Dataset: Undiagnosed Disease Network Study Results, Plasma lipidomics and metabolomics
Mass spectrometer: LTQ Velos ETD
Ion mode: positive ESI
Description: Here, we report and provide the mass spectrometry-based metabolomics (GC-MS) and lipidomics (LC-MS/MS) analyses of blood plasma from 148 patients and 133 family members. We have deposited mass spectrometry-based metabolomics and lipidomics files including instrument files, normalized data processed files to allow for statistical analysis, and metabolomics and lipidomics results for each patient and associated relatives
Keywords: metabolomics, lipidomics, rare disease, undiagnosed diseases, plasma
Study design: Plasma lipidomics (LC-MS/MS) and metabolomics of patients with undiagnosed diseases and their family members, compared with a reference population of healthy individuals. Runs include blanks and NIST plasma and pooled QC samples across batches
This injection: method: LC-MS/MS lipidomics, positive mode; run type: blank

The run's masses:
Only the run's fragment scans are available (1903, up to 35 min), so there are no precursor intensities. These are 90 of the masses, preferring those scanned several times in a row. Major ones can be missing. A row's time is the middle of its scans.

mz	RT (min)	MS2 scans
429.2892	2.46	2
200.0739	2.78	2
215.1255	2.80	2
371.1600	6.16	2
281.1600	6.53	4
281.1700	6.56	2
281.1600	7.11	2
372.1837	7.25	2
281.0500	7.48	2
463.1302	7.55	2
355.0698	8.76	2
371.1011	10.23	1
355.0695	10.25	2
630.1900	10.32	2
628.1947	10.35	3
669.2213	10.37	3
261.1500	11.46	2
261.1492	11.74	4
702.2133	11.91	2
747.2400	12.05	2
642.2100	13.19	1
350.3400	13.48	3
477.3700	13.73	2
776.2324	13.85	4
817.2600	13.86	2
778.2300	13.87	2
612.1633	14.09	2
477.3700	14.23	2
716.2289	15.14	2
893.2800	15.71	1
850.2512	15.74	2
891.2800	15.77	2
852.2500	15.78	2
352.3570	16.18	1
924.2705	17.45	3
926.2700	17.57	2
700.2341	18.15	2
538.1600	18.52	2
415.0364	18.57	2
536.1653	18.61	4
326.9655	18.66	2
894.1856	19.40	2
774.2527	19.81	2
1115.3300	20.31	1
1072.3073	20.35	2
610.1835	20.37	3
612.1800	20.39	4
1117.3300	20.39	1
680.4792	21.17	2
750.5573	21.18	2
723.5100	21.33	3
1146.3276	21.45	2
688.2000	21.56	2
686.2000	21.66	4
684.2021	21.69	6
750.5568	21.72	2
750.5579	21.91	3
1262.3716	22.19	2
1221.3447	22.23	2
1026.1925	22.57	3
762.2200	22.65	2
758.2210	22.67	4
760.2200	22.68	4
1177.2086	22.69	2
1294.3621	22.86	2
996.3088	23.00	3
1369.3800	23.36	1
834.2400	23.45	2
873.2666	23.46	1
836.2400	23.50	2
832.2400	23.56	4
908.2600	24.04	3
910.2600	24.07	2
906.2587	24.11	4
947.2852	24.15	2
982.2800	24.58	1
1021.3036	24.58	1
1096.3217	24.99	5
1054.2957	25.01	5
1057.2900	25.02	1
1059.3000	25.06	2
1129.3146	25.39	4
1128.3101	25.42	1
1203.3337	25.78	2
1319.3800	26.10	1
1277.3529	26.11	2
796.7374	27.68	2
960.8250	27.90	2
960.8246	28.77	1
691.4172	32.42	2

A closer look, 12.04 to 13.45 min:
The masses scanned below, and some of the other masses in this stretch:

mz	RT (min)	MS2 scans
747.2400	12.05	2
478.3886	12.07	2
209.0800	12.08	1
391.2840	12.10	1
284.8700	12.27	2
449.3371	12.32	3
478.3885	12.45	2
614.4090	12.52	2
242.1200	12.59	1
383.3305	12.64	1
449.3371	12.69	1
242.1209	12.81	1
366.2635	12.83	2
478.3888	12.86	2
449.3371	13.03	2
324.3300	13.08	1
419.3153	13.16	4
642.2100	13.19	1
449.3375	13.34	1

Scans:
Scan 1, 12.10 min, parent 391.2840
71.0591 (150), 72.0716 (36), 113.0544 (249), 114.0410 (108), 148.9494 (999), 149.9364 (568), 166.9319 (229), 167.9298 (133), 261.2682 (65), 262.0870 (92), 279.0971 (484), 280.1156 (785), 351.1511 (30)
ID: Tentative composition C24H39O4+. This scan alone may not settle the call. Some main peaks are unassigned, so the spectrum may be mixed.

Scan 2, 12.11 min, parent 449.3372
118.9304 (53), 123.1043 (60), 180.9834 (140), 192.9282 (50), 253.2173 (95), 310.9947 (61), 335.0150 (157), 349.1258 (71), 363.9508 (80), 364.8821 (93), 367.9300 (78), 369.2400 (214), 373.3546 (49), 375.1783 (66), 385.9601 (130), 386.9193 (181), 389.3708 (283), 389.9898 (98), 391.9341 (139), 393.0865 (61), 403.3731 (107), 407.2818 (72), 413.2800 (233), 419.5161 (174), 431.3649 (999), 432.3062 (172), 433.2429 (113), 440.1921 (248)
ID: Tentative composition C26H45N2O4+. This scan alone may not settle the call. Some main peaks are unassigned, so the spectrum may be mixed.

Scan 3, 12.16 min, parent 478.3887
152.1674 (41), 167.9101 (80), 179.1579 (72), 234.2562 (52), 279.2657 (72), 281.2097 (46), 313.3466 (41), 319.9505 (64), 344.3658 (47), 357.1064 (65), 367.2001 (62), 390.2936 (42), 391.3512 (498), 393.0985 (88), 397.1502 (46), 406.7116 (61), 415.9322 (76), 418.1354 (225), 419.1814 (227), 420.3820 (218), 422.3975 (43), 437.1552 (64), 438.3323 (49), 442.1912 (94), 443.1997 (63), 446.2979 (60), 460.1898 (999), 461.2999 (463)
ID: Tentative composition C29H52NO4+. This scan alone may not settle the call. Some main peaks are unassigned, so the spectrum may be mixed.

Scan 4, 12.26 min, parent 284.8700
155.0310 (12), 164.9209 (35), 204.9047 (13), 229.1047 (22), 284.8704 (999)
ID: Likely inorganic or metal-containing ion.

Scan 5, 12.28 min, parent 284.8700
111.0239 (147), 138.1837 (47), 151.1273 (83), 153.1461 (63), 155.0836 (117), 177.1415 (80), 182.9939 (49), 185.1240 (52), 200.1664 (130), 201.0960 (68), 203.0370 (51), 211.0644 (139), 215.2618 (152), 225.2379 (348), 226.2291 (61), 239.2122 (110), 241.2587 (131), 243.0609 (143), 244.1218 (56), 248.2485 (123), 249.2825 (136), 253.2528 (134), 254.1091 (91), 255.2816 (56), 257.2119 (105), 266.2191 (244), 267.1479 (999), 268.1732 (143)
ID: Likely inorganic or metal-containing ion. This scan alone may not settle the call.

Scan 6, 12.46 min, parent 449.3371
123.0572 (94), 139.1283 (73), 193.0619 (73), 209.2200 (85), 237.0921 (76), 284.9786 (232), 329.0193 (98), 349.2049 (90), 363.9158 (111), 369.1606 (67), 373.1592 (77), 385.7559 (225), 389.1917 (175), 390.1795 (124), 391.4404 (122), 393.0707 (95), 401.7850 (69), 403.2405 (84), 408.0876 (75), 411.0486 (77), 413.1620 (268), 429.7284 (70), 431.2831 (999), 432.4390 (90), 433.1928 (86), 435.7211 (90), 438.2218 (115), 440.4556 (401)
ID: Tentative composition C26H45N2O4+. This scan alone may not settle the call. Some main peaks are unassigned, so the spectrum may be mixed.

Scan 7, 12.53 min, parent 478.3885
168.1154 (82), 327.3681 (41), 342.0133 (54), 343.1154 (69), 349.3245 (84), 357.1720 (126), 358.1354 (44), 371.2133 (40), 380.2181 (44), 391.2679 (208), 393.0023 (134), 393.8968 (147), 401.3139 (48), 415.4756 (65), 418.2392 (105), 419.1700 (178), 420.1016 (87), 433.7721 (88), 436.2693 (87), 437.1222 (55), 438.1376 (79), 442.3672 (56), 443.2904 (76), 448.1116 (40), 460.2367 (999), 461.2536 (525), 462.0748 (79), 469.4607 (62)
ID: Tentative composition C29H52NO4+. This scan alone may not settle the call. Some main peaks are unassigned, so the spectrum may be mixed.

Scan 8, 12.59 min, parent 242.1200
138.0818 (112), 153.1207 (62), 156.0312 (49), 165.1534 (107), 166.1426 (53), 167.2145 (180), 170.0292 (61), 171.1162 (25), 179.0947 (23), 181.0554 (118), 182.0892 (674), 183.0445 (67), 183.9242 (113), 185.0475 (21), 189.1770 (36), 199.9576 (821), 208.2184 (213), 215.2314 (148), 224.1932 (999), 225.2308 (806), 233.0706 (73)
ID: Tentative composition C12H20NO2S+. This scan alone may not settle the call. Some main peaks are unassigned, so the spectrum may be mixed.

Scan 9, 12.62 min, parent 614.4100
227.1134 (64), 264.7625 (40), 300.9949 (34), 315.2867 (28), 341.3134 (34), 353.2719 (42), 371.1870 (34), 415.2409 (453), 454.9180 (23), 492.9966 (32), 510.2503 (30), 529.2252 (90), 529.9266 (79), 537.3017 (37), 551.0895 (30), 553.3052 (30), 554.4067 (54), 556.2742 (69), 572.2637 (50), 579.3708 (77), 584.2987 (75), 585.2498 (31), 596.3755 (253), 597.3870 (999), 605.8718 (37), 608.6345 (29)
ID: Neutral losses: NH3 to 597.3870. No formula scored well. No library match.

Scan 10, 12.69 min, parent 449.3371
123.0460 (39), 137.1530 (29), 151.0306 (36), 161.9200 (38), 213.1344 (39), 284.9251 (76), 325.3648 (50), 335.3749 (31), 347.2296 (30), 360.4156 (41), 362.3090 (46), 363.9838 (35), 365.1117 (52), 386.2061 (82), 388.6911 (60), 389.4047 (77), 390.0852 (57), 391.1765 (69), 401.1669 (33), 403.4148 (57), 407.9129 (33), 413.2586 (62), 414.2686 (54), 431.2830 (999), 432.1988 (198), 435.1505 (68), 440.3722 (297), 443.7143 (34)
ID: Tentative composition C26H45N2O4+. This scan alone may not settle the call. Some main peaks are unassigned, so the spectrum may be mixed.

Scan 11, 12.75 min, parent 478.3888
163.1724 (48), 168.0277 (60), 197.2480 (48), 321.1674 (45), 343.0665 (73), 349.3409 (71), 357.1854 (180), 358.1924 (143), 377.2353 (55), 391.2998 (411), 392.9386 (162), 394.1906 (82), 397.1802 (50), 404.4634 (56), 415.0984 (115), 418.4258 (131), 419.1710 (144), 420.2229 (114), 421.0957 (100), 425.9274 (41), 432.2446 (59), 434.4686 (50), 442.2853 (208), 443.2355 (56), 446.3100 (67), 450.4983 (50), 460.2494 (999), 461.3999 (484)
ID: Tentative composition C29H52NO4+. Some main peaks are unassigned, so the spectrum may be mixed.

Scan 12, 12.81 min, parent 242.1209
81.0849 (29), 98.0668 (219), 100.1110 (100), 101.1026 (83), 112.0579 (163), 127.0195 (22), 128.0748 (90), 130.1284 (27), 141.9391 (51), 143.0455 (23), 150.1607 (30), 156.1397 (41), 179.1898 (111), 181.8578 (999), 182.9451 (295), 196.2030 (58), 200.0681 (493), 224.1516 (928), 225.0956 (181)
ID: Tentative composition C12H20NO2S+. This scan alone may not settle the call. Some main peaks are unassigned, so the spectrum may be mixed.

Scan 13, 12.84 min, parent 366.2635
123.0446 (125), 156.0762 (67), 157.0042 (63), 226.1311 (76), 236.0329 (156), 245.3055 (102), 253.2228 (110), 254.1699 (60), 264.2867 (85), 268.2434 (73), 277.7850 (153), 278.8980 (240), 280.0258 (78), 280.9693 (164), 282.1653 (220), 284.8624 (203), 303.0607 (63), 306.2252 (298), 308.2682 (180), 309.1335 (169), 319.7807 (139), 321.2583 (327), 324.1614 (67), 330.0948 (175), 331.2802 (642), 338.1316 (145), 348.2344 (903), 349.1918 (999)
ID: By mass alone: 156.0762 C6H10N3O2+, 123.0446 C7H7O2+. No formula scored well. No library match.

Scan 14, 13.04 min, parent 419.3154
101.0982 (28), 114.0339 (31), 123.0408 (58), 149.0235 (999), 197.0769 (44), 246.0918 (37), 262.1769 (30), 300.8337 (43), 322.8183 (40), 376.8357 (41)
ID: Likely formula C26H42O4 ([M+H]+, ion C26H43O4+). Likely class: Benzene and substituted derivatives. This scan alone may not settle the call.
Peak assignments: 149.0235: C8H5O3+
Chance of each structure for C26H42O4 [M+H]+: Diisononyl phthalate, CC(C)CCCCCCOC(=O)c1ccccc1C(=O)OCCCCCCC(C)C (9%); Octyl decyl phthalate, CCCCCCCCCCOC(=O)c1ccccc1C(=O)OCCCCCCCC (5%); Dinonyl phthalate, CCCCCCCCCOC(=O)c1ccccc1C(=O)OCCCCCCCCC (4%); 1-O-heptyl 2-O-(9-methyldecyl) benzene-1,2-dicarboxylate, CCCCCCCOC(=O)c1ccccc1C(=O)OCCCCCCCCC(C)C (3%); other (79%)

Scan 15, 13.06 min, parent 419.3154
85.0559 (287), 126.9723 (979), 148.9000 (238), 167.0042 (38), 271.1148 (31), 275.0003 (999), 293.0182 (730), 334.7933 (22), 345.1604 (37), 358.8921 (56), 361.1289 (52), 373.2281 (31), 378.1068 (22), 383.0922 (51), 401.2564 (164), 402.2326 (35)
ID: Tentative composition C26H43O4+. This scan alone may not settle the call. Some main peaks are unassigned, so the spectrum may be mixed.

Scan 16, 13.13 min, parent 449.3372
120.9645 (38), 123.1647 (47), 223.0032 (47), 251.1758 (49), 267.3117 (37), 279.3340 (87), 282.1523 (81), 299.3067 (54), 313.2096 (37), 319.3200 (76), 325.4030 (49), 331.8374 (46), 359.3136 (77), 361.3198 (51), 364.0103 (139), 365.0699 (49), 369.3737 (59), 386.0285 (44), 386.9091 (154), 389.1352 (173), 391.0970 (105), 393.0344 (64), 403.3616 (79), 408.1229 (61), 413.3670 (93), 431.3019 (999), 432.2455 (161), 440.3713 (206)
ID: Tentative composition C26H45N2O4+.
Peak assignments: 251.1758: C14H23N2O2+; 299.3067: C18H39N2O+; 361.3198: C23H41N2O+; 431.3019: C26H41NO4+•

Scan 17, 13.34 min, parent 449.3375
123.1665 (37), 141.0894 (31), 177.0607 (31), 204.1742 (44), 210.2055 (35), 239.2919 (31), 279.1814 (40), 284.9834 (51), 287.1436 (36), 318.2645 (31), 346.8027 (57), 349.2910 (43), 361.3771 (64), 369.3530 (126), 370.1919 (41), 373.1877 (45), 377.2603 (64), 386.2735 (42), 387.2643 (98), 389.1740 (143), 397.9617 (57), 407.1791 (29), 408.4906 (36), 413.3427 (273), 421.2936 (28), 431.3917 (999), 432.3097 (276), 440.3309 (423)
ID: Tentative composition C26H45N2O4+. This scan alone may not settle the call. Some main peaks are unassigned, so the spectrum may be mixed.

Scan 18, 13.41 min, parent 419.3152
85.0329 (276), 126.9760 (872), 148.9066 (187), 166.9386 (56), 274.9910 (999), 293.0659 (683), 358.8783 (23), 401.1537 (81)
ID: Tentative composition C26H43O4+. This scan alone may not settle the call. Some main peaks are unassigned, so the spectrum may be mixed.

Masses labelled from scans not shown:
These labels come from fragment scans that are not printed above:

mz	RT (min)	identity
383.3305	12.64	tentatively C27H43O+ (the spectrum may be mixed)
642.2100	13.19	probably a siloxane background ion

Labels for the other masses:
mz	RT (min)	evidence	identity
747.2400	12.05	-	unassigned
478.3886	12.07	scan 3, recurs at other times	tentatively C29H52NO4+ (the spectrum may be mixed) (perhaps background, or a peak's tail)
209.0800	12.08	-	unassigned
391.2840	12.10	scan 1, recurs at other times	tentatively C24H39O4+ (the spectrum may be mixed) (perhaps background, or a peak's tail)
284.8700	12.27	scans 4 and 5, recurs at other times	probably an inorganic or metal-containing ion (perhaps background, or a peak's tail)
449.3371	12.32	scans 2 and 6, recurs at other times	tentatively C26H45N2O4+ (the spectrum may be mixed) (perhaps background, or a peak's tail)
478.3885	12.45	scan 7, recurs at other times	tentatively C29H52NO4+ (the spectrum may be mixed) (perhaps background, or a peak's tail)
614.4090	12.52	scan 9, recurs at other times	unassigned (perhaps background, or a peak's tail)
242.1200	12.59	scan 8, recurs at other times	tentatively C12H20NO2S+ (the spectrum may be mixed) (perhaps background, or a peak's tail)
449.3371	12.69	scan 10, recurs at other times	tentatively C26H45N2O4+ (the spectrum may be mixed) (perhaps background, or a peak's tail)
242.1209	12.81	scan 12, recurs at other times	tentatively C12H20NO2S+ (the spectrum may be mixed) (perhaps background, or a peak's tail)
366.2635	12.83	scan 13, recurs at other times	unassigned (perhaps background, or a peak's tail)
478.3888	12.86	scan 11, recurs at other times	tentatively C29H52NO4+ (the spectrum may be mixed) (perhaps background, or a peak's tail)
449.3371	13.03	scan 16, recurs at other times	tentatively C26H45N2O4+ (perhaps background, or a peak's tail)
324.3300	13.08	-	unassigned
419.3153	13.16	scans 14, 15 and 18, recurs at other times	probably C26H42O4 [M+H]+ (perhaps background, or a peak's tail)
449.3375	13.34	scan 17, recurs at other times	tentatively C26H45N2O4+ (the spectrum may be mixed) (perhaps background, or a peak's tail)